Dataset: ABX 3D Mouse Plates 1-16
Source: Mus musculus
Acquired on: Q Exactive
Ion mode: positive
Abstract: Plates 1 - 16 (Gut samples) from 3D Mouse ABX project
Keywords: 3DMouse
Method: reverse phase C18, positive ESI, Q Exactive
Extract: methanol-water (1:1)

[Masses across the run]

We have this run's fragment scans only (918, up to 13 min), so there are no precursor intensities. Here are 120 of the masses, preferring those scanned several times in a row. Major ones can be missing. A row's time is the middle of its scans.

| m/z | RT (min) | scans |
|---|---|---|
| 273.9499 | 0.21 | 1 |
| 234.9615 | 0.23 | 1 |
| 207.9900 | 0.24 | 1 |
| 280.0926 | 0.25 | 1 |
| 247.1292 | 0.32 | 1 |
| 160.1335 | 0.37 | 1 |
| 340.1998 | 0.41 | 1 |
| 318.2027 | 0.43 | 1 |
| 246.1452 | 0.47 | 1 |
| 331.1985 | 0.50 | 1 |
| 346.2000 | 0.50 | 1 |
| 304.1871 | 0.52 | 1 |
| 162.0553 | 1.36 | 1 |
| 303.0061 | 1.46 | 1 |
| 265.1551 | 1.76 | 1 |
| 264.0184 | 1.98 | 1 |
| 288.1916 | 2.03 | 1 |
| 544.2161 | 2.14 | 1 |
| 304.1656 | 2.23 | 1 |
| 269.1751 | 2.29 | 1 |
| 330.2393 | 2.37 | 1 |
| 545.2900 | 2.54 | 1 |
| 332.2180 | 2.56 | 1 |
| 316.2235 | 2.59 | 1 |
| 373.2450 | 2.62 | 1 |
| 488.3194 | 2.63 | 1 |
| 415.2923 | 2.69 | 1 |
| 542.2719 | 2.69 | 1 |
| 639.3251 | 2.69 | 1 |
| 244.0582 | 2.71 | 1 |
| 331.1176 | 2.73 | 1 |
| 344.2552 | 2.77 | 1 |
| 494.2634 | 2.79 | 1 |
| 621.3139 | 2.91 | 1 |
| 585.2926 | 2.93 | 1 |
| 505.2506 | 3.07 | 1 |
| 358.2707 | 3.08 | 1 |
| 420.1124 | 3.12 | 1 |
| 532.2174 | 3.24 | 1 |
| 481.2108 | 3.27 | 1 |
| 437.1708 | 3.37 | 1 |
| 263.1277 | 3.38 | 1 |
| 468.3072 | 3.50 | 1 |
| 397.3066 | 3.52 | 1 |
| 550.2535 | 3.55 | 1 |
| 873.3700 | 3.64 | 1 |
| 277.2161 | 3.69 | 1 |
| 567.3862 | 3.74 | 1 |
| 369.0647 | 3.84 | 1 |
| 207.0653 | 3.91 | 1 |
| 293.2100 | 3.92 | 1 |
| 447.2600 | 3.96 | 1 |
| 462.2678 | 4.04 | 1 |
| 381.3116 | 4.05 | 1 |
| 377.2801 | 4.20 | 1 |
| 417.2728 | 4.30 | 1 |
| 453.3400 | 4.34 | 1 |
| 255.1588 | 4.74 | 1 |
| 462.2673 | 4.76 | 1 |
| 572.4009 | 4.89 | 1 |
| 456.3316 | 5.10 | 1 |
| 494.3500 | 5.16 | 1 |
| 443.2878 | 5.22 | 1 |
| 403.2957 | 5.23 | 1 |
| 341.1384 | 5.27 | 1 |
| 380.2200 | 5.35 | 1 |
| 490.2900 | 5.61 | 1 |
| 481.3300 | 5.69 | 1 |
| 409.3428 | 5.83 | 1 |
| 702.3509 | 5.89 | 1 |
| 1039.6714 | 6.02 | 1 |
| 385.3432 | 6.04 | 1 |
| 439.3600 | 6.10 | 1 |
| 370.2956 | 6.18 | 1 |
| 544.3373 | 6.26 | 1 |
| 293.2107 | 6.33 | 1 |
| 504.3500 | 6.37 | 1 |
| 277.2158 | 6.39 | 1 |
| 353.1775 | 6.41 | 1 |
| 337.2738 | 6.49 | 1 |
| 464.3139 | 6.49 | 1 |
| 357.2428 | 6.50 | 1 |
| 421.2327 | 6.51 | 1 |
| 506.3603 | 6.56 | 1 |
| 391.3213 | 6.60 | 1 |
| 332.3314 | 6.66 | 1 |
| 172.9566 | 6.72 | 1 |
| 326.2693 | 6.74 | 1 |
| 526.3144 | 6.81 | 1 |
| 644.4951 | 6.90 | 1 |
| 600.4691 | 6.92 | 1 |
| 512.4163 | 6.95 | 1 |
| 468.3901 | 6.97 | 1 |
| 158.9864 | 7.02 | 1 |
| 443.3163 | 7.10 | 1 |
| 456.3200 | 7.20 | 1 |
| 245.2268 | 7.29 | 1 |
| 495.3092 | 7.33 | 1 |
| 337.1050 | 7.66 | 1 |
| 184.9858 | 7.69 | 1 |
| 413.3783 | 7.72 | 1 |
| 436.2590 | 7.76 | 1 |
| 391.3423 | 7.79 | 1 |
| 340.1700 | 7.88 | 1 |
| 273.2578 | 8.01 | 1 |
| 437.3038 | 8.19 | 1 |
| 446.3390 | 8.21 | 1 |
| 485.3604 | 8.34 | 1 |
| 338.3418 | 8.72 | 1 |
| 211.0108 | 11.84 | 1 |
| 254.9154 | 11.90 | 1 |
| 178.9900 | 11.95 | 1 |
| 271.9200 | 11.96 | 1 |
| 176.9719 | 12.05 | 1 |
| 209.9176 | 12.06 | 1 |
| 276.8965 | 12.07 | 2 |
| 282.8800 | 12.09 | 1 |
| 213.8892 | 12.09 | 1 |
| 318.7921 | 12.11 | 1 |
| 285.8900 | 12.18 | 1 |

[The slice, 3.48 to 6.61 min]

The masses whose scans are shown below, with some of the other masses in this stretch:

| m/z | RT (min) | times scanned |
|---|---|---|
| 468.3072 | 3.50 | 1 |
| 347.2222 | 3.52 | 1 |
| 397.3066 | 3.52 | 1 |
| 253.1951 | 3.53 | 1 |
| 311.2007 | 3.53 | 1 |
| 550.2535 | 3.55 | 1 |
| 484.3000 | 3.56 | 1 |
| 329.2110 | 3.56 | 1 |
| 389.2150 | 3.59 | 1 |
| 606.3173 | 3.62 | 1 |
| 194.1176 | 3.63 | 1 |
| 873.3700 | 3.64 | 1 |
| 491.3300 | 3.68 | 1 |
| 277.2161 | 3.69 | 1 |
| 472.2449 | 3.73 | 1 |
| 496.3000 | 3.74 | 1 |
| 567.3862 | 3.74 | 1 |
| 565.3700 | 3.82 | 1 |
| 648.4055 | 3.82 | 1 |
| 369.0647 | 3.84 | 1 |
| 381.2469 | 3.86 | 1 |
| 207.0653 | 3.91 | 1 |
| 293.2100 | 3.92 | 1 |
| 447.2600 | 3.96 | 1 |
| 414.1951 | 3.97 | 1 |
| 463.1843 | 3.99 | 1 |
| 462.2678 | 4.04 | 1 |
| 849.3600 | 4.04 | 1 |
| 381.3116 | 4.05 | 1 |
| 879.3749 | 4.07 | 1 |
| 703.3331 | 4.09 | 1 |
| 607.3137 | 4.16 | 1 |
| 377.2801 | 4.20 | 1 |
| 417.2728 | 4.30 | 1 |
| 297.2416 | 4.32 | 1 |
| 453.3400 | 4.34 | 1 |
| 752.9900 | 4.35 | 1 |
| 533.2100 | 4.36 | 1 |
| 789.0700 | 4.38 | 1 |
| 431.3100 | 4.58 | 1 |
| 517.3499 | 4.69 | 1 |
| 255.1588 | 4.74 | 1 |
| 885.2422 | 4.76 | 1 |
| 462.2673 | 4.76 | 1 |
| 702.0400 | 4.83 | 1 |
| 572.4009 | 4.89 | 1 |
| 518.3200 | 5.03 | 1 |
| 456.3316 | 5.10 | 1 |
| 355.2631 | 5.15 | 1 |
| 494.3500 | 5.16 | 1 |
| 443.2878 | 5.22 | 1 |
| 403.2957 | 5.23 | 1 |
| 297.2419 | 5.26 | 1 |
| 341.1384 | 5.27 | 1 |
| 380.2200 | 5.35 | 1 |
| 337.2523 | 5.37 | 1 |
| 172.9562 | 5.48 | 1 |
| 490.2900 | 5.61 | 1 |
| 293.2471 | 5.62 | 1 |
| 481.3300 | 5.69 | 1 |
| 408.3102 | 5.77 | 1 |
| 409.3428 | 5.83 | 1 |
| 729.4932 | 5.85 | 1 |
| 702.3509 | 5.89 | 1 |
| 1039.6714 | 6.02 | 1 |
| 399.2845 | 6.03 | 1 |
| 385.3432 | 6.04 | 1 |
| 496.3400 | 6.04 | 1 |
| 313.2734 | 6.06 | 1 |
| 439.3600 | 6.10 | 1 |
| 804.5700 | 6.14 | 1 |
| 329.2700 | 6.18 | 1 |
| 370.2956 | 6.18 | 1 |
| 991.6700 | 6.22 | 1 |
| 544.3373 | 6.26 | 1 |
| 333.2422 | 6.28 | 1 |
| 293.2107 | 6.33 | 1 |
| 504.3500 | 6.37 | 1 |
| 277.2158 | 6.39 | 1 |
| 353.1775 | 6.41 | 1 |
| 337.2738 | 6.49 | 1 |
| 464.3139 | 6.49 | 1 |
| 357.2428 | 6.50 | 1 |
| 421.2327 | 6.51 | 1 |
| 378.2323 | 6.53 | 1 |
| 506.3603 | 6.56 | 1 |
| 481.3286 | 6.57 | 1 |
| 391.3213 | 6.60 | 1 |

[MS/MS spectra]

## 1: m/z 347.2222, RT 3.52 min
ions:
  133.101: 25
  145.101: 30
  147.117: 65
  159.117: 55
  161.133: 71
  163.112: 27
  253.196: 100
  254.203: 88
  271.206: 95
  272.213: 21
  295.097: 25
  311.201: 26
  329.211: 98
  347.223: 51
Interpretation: Ion formula C21H31O4+; adduct and structure open. Estimated probability 0.99.
Assigned peaks:
  133.101 C10H13+
  145.101 C11H13+
  147.117 C11H15+
  159.117 C12H15+
  161.133 C12H17+
  163.112 C11H15O+
  253.196 C19H25+ loss of C2H6O4
  254.203 C19H26+•
  271.206 C19H27O+ loss of C2H4O3
  311.201 C21H27O2+ loss of 2 H2O
  329.211 C21H29O3+ loss of H2O
  347.223 precursor

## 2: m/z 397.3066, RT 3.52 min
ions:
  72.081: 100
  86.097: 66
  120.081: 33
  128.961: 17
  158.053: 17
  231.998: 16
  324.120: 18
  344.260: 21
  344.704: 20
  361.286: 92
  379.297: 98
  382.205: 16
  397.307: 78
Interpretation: Tentative composition C22H41N2O4+. Possibly formed in the source. Estimated probability 0.79.
Assigned peaks:
  72.081 C4H10N+
  86.097 C5H12N+
  120.081 C8H10N+
  344.260 C22H34NO2+ loss of 2 H2O + NH3
  361.286 C22H37N2O2+ loss of 2 H2O
  379.297 C22H39N2O3+ loss of H2O
  397.307 precursor

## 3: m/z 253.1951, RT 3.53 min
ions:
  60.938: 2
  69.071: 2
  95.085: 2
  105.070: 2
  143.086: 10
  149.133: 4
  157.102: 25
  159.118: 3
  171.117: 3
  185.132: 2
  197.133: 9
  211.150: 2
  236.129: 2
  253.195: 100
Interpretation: Ion formula C19H25+; adduct and structure open. Estimated probability 0.99.
Assigned peaks:
  69.071 C5H9+
  95.085 C7H11+
  105.070 C8H9+
  143.086 C11H11+
  149.133 C11H17+
  157.102 C12H13+ loss of C7H12
  159.118 C12H15+ loss of C7H10
  171.117 C13H15+ loss of C6H10
  185.132 C14H17+ loss of C5H8
  197.133 C15H17+ loss of C4H8
  253.195 precursor

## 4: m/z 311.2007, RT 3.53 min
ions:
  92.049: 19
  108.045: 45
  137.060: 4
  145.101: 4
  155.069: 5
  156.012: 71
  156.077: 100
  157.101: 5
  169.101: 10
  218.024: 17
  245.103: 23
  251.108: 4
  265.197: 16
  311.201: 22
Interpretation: Ion formula C21H27O2+; adduct and structure open. Another ion of the same compound would help confirm this. Some main peaks are unassigned, so the spectrum may be mixed.

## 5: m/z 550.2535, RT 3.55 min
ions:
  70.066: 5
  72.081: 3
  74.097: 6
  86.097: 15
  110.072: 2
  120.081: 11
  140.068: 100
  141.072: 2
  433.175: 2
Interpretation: Ranked ion formulas (unconfirmed): C28H37N3NaO7+ 0.09. Small ions: 120.081 C8H10N+, 86.097 C5H12N+, 74.097 C4H12N+, 70.066 C4H8N+. Possible markers: 86.097 (leucine or isoleucine immonium).

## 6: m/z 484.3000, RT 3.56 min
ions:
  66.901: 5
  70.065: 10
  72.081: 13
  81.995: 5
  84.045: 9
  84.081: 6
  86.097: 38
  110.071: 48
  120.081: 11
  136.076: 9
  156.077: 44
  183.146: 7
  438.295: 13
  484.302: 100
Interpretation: Ranked ion formulas (unconfirmed): C28H42N3O2S+ 0.43; C24H42N3O7+ 0.08. Precursor loses CH2O2 to 438.295. Small ions: 156.077 C6H10N3O2+, 136.076 C8H10NO+, 120.081 C8H10N+, 110.071 C5H8N3+, 86.097 C5H12N+, 84.081 C5H10N+, 84.045 C4H6NO+, 72.081 C4H10N+, 70.065 C4H8N+. Possible markers: 136.076 (tyrosine immonium), 120.081 (phenylalanine immonium), 110.071 (histidine immonium).

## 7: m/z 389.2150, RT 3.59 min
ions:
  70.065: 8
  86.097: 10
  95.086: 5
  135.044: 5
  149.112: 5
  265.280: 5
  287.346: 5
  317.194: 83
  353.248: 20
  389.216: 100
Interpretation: Small ions: 95.086 C7H11+, 86.097 C5H12N+, 70.065 C4H8N+.

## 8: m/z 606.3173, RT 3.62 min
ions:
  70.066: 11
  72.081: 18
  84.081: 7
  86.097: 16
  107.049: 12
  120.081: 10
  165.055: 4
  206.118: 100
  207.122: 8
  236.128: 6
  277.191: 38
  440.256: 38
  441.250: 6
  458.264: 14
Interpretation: Small ions: 120.081 C8H10N+, 86.097 C5H12N+, 84.081 C5H10N+, 72.081 C4H10N+, 70.066 C4H8N+. Possible markers: 86.097 (leucine or isoleucine immonium).

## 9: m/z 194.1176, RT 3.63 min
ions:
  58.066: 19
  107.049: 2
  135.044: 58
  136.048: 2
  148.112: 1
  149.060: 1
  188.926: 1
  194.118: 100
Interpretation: [M]+ of C11H16NO2; a weak lead is (4-carboxyphenyl)methyl-trimethylazanium, C[N+](C)(C)Cc1ccc(C(=O)O)cc1 or something close to it. Estimated probability 0.52.
Chance of each structure for C11H16NO2 [M]+:
  (4-carboxyphenyl)methyl-trimethylazanium, C[N+](C)(C)Cc1ccc(C(=O)O)cc1 35%
  (3-carboxyphenyl)methyl-trimethylazanium, C[N+](C)(C)Cc1cccc(C(=O)O)c1 6%
  not listed 59%
Assigned peaks:
  58.066 C3H8N+
  107.049 C7H7O+ loss of C4H9NO
  135.044 C8H7O2+ loss of C3H9N
  194.118 precursor

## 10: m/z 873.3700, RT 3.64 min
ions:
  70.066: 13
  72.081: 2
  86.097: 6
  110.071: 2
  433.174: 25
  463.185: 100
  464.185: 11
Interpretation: Small ions: 86.097 C5H12N+, 70.066 C4H8N+.

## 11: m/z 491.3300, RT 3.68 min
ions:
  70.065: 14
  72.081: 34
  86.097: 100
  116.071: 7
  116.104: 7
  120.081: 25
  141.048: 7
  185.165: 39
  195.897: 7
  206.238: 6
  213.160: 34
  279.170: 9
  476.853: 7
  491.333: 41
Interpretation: Ranked ion formulas (unconfirmed): C28H47N2O3S+ 0.31. Small ions: 120.081 C8H10N+, 116.071 C5H10NO2+, 86.097 C5H12N+, 72.081 C4H10N+, 70.065 C4H8N+. Possible markers: 120.081 (phenylalanine immonium), 86.097 (leucine or isoleucine immonium).

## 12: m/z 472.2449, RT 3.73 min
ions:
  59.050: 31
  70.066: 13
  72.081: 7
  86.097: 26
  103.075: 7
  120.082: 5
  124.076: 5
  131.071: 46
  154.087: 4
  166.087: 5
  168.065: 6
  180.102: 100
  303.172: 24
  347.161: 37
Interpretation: Tentative composition C25H34N3O6+. Another ion of the same compound would help confirm this. Estimated probability 0.53.
Assigned peaks:
  59.050 C3H7O+
  70.066 C4H8N+
  72.081 C4H10N+
  86.097 C5H12N+
  103.075 C5H11O2+
  120.082 C8H10N+
  124.076 C7H10NO+
  131.071 C6H11O3+
  154.087 C8H12NO2+
  166.087 C9H12NO2+
  168.065 C8H10NO3+
  180.102 C10H14NO2+
  303.172 C17H23N2O3+
  347.161 C18H23N2O5+

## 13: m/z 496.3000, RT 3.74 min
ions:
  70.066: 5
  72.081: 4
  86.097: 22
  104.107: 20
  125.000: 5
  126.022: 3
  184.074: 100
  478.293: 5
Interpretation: Likely formula C23H46NO8P ([M+H]+, ion C23H47NO8P+). Estimated probability 0.93.
Assigned peaks:
  70.066 C4H8N+
  72.081 C4H10N+
  86.097 C5H12N+
  104.107 C5H14NO+
  125.000 C2H6O4P+
  184.074 C5H15NO4P+
  478.293 C23H45NO7P+ loss of H2O

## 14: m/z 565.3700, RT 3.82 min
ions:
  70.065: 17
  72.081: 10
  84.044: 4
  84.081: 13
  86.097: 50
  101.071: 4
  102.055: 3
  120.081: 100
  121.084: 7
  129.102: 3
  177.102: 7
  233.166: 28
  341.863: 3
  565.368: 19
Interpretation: Ranked ion formulas (unconfirmed): C27H53N2O10+ 0.57. Under C27H53N2O10+: assigned ions: 233.166 C14H21N2O+, 177.102 C10H13N2O+, 120.081 C8H10N+, 86.097 C5H12N+, 84.081 C5H10N+, 84.044 C4H6NO+, 72.081 C4H10N+, 70.065 C4H8N+.

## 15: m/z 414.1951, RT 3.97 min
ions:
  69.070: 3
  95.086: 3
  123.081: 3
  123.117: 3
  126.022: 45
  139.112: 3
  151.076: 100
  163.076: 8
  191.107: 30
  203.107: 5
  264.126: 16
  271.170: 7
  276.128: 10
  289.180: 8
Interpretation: Likely formula C20H31NO6S ([M+H]+, ion C20H32NO6S+). Estimated probability 0.94.
Chance of each structure for C20H31NO6S [M+H]+:
  Cc1c(O)cc2c(c1C)OC(C)(CCCC(C)C(=O)NCCS(=O)(=O)O)CC2 (in silico) 23%
  not listed 77%
Assigned peaks:
  126.022 C2H8NO3S+
  151.076 C9H11O2+
  163.076 C10H11O2+
  191.107 C12H15O2+
  203.107 C13H15O2+
  264.126 C11H22NO4S+
  271.170 C18H23O2+
  276.128 C12H22NO4S+
  289.180 C18H25O3+

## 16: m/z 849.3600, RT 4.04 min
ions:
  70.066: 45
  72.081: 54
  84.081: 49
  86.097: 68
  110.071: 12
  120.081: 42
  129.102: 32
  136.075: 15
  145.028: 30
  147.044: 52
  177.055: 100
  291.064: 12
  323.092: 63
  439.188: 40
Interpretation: Likely formula C20H31NO6S ([2M+Na]+, ion C40H62N2NaO12S2+). Another ion of the same compound would help confirm this. Estimated probability 0.75.
Assigned peaks:
  70.066 C4H8N+
  72.081 C4H10N+
  84.081 C5H10N+
  86.097 C5H12N+
  120.081 C8H10N+
  129.102 C6H13N2O+
  136.075 C8H10NO+
  145.028 C9H5O2+
  147.044 C9H7O2+
  177.055 C10H9O3+

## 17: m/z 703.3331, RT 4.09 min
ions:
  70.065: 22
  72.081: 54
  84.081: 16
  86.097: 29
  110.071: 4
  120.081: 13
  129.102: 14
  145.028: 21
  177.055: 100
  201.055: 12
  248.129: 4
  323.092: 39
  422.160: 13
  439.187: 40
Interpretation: Likely formula C38H46N4O9 ([M+H]+, ion C38H47N4O9+). Estimated probability 0.91.
Assigned peaks:
  70.065 C4H8N+
  72.081 C4H10N+
  84.081 C5H10N+
  86.097 C5H12N+
  110.071 C5H8N3+
  120.081 C8H10N+
  129.102 C6H13N2O+
  145.028 C9H5O2+
  177.055 C10H9O3+
  201.055 C12H9O3+
  248.129 C14H18NO3+
  422.160 C24H24NO6+
  439.187 C24H27N2O6+

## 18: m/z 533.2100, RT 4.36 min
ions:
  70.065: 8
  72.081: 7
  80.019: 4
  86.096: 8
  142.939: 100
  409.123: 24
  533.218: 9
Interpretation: Small ions: 86.096 C5H12N+, 72.081 C4H10N+, 70.065 C4H8N+.

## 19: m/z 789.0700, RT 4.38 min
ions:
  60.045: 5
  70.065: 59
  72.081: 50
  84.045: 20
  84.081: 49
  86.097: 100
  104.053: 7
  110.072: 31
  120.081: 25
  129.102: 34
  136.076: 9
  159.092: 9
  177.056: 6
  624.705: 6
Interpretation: Small ions: 159.092 C10H11N2+, 120.081 C8H10N+, 86.097 C5H12N+, 84.081 C5H10N+, 84.045 C4H6NO+, 72.081 C4H10N+, 70.065 C4H8N+, 60.045 C2H6NO+. Possible markers: 120.081 (phenylalanine immonium), 86.097 (leucine or isoleucine immonium), 84.081 (lysine or pipecolate immonium).

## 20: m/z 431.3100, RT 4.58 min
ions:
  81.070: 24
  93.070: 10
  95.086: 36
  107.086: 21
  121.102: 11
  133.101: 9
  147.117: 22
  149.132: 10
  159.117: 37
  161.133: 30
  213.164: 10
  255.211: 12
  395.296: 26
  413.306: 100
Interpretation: Small ions: 161.133 C12H17+, 159.117 C12H15+, 149.132 C11H17+, 147.117 C11H15+, 133.101 C10H13+, 121.102 C9H13+, 107.086 C8H11+, 95.086 C7H11+, 93.070 C7H9+, 81.070 C6H9+.

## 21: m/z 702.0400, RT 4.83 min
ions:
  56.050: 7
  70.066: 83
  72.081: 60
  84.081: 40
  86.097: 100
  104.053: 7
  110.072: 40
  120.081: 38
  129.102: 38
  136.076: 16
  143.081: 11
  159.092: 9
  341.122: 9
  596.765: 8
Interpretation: Small ions: 159.092 C10H11N2+, 143.081 C6H11N2O2+, 120.081 C8H10N+, 110.072 C5H8N3+, 86.097 C5H12N+, 84.081 C5H10N+, 72.081 C4H10N+, 70.066 C4H8N+, 56.050 C3H6N+. Possible markers: 120.081 (phenylalanine immonium), 110.072 (histidine immonium), 86.097 (leucine or isoleucine immonium).

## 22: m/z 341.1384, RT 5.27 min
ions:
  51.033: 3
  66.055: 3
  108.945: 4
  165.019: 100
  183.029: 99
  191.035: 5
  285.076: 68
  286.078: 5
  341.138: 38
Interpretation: Ion formula C20H21O5+; adduct and structure open. Estimated probability 1.00.
Assigned peaks:
  165.019 C8H5O4+
  183.029 C8H7O5+
  191.035 C10H7O4+
  285.076 C16H13O5+ loss of C4H8
  341.138 precursor

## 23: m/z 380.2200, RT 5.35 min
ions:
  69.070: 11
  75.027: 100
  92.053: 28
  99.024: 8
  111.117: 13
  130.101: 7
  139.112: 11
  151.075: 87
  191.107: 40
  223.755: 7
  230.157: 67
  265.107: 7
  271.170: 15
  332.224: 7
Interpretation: Small ions: 139.112 C9H15O+, 111.117 C8H15+, 69.070 C5H9+.

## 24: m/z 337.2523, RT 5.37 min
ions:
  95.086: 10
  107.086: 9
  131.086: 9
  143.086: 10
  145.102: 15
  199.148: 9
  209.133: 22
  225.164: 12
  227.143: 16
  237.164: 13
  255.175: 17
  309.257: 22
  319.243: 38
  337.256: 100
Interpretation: Precursor loses H2O to 319.243. Small ions: 145.102 C11H13+, 143.086 C11H11+, 131.086 C10H11+, 107.086 C8H11+, 95.086 C7H11+.

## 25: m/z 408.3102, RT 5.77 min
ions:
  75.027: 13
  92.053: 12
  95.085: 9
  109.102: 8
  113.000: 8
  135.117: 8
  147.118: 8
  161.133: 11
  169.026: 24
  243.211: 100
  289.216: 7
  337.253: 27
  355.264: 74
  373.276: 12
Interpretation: Ion formula C24H42NO4+; adduct and structure open. Estimated probability 0.98.
Chance of each structure for C24H38O4 [M+NH4]+:
  3alpha,12beta-Dihydroxy-5beta-chol-9(11)-en-24-oic Acid, CC(CCC(=O)O)C1CCC2C3CCC4CC(O)CCC4(C)C3=CC(O)C12C 6%
  7alpha-hydroxy-3-oxo-5beta-cholan-24-oate, CC(CCC(=O)O)C1CCC2C3C(O)CC4CC(=O)CCC4(C)C3CCC12C 5%
  not listed 89%
Assigned peaks:
  95.085 C7H11+
  109.102 C8H13+
  135.117 C10H15+
  147.118 C11H15+
  161.133 C12H17+
  243.211 C18H27+
  289.216 C19H29O2+
  337.253 C24H33O+
  355.264 C24H35O2+ loss of 2 H2O + NH3
  373.276 C24H37O3+ loss of H2O + NH3

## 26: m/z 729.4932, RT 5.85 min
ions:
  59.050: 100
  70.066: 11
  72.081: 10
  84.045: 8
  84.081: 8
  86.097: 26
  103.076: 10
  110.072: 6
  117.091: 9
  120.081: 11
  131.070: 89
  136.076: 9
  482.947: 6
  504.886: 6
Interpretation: Small ions: 136.076 C8H10NO+, 131.070 C6H11O3+, 120.081 C8H10N+, 117.091 C6H13O2+, 103.076 C5H11O2+, 86.097 C5H12N+, 84.081 C5H10N+, 84.045 C4H6NO+, 72.081 C4H10N+, 70.066 C4H8N+, 59.050 C3H7O+. Possible markers: 86.097 (leucine or isoleucine immonium).

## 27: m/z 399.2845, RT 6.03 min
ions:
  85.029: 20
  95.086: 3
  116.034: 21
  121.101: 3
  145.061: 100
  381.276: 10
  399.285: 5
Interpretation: Ion formula C21H39N2O5+; adduct and structure open. Estimated probability 0.92.
Assigned peaks:
  85.029 C4H5O2+
  116.034 C4H6NO3+
  145.061 C5H9N2O3+
  381.276 C21H37N2O4+ loss of H2O
  399.285 precursor

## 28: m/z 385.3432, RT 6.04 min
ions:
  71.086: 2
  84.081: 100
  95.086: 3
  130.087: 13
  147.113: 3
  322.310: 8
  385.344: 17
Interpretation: Likely formula C22H44N2O3 ([M+H]+, ion C22H45N2O3+). Estimated probability 0.99.
Chance of each structure for C22H44N2O3 [M+H]+:
  2-amino-6-(hexadecanoylamino)hexanoic acid, CCCCCCCCCCCCCCCC(=O)NCCCCC(N)C(=O)O 18%
  Lys-C16:0, CCCCCCCCCCCCCCCC(=O)NC(CCCCN)C(=O)O 12%
  not listed 70%
Assigned peaks:
  84.081 C5H10N+
  130.087 C6H12NO2+
  322.310 C21H40NO+ loss of CH5NO2
  385.344 precursor

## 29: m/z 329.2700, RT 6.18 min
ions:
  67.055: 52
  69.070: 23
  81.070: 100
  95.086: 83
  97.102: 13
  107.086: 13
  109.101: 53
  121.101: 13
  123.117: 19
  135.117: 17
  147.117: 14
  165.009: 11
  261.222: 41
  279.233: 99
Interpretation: Level 3: related to the [M+H]+ ion of 8-hydroxy-8-(3-octyloxiran-2-yl)octanoic acid, CCCCCCCCC1OC1C(O)CCCCCCC(=O)O, with +CH2 (+14.0157 Da). So [M+H]+ of C19H36O4. Most simply one more CH2 (methylated form or homolog), position undetermined. The link is tentative.
Assigned peaks:
  67.055 C5H7+
  69.070 C5H9+
  81.070 C6H9+
  95.086 C7H11+
  97.102 C7H13+
  107.086 C8H11+
  109.101 C8H13+
  121.101 C9H13+
  123.117 C9H15+
  135.117 C10H15+
  147.117 C11H15+
  261.222 C18H29O+
  279.233 C18H31O2+

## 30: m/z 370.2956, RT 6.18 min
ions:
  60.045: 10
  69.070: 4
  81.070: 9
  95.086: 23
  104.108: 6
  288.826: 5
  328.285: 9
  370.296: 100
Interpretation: Ion formula C21H40NO4+; adduct and structure open. Estimated probability 0.97.
Assigned peaks:
  60.045 C2H6NO+
  69.070 C5H9+
  81.070 C6H9+
  95.086 C7H11+
  104.108 C5H14NO+
  328.285 C19H38NO3+ loss of C2H2O
  370.296 precursor

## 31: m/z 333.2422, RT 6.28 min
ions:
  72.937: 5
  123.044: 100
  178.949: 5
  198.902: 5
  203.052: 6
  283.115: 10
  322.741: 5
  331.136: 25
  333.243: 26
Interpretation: Tentative composition C21H33O3+. Estimated probability 0.81.
Chance of each structure for C21H32O3 [M+H]+:
  CC1(C)CCCC2(C)C1CCC(C)(O)C2Cc1ccc(O)c(O)c1 10%
  CC1(C)CCCC2(C)C1CCC(C)(O)C2Cc1cc(O)ccc1O 4%
  not listed 86%
Assigned peaks:
  123.044 C7H7O2+
  333.243 precursor

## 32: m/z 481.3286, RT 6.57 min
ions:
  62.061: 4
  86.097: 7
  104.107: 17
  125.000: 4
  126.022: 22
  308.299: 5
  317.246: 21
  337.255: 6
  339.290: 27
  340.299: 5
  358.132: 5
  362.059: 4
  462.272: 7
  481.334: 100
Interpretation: Small ions: 104.107 C5H14NO+, 86.097 C5H12N+, 62.061 C2H8NO+. Possible markers: 104.107 (choline).

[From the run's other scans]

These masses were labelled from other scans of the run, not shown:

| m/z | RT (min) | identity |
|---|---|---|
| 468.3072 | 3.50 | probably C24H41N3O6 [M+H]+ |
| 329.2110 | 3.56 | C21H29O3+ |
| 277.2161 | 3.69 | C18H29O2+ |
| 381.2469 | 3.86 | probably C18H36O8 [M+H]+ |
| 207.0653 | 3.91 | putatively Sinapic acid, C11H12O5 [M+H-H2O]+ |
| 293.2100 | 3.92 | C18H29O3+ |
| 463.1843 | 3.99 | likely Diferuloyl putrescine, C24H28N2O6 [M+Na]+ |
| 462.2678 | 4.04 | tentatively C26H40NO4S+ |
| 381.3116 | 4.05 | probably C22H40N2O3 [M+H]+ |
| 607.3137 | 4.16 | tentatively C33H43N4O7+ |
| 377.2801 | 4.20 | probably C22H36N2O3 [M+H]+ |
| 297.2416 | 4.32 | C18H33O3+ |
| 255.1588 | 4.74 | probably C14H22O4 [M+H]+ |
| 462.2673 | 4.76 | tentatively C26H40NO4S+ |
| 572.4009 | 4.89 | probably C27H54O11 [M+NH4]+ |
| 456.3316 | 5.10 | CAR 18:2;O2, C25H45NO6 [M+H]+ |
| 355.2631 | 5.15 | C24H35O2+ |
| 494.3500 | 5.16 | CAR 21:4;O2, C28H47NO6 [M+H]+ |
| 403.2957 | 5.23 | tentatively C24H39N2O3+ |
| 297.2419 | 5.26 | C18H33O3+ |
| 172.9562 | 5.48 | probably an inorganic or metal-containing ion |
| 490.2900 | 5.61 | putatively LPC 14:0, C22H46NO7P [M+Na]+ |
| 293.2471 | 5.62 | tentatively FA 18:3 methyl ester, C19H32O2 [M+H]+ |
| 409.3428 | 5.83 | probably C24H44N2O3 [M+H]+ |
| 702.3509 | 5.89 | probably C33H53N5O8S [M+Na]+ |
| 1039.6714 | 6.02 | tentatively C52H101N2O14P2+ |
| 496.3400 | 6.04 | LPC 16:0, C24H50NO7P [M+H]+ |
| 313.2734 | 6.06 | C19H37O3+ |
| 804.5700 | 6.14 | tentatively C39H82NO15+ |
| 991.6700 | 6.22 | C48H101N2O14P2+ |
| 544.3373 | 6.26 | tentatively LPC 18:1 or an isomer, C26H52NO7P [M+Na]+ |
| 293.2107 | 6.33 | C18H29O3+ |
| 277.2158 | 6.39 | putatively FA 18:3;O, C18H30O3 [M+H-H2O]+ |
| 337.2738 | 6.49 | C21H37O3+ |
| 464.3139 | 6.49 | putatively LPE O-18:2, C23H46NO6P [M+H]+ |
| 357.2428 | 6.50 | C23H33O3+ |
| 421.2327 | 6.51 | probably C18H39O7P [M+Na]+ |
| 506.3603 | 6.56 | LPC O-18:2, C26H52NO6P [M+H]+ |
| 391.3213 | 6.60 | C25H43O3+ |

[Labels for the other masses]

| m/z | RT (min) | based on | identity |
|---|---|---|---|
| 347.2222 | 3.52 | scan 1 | C21H31O4+ |
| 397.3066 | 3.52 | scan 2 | tentatively C22H41N2O4+ |
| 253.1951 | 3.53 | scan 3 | C19H25+ |
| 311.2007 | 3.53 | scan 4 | probably C21H27O2+ (the spectrum may be mixed) |
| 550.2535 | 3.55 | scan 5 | no label |
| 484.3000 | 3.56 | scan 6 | no label |
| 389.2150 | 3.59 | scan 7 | no label |
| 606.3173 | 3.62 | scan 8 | no label |
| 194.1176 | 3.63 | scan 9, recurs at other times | tentatively (4-carboxyphenyl)methyl-trimethylazanium or an isomer, C11H16NO2 [M]+, usually a lab contaminant (perhaps background, or a peak's tail) |
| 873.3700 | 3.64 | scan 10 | no label |
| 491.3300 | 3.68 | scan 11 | no label |
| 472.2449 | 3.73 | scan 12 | tentatively C25H34N3O6+ |
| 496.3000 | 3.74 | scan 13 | probably C23H46NO8P [M+H]+ |
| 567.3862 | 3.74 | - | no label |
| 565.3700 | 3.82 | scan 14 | no label |
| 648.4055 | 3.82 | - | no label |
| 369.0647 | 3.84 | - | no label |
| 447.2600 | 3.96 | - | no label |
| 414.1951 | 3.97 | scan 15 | probably C20H31NO6S [M+H]+ |
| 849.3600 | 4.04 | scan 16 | probably C20H31NO6S [2M+Na]+ |
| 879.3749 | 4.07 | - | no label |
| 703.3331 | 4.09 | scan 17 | probably C38H46N4O9 [M+H]+ |
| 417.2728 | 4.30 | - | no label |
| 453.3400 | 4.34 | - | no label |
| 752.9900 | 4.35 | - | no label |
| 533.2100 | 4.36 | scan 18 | no label |
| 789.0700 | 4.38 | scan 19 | no label |
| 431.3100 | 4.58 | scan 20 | no label |
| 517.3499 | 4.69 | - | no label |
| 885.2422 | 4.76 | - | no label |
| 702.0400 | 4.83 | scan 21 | no label |
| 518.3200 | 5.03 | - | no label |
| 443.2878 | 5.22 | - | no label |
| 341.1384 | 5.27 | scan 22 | C20H21O5+ |
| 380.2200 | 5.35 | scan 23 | no label |
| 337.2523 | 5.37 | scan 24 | no label |
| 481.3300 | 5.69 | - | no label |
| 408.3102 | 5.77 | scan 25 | C24H42NO4+ |
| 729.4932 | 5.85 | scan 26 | no label |
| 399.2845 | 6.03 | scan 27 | C21H39N2O5+ |
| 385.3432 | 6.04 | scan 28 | probably C22H44N2O3 [M+H]+ |
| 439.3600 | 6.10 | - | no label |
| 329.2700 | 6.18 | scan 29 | probably C19H36O4 [M+H]+ |
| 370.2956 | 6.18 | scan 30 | C21H40NO4+ |
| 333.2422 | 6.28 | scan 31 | tentatively C21H33O3+ |
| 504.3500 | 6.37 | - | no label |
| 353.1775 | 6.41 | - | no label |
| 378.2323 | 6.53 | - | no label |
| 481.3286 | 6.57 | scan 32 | no label |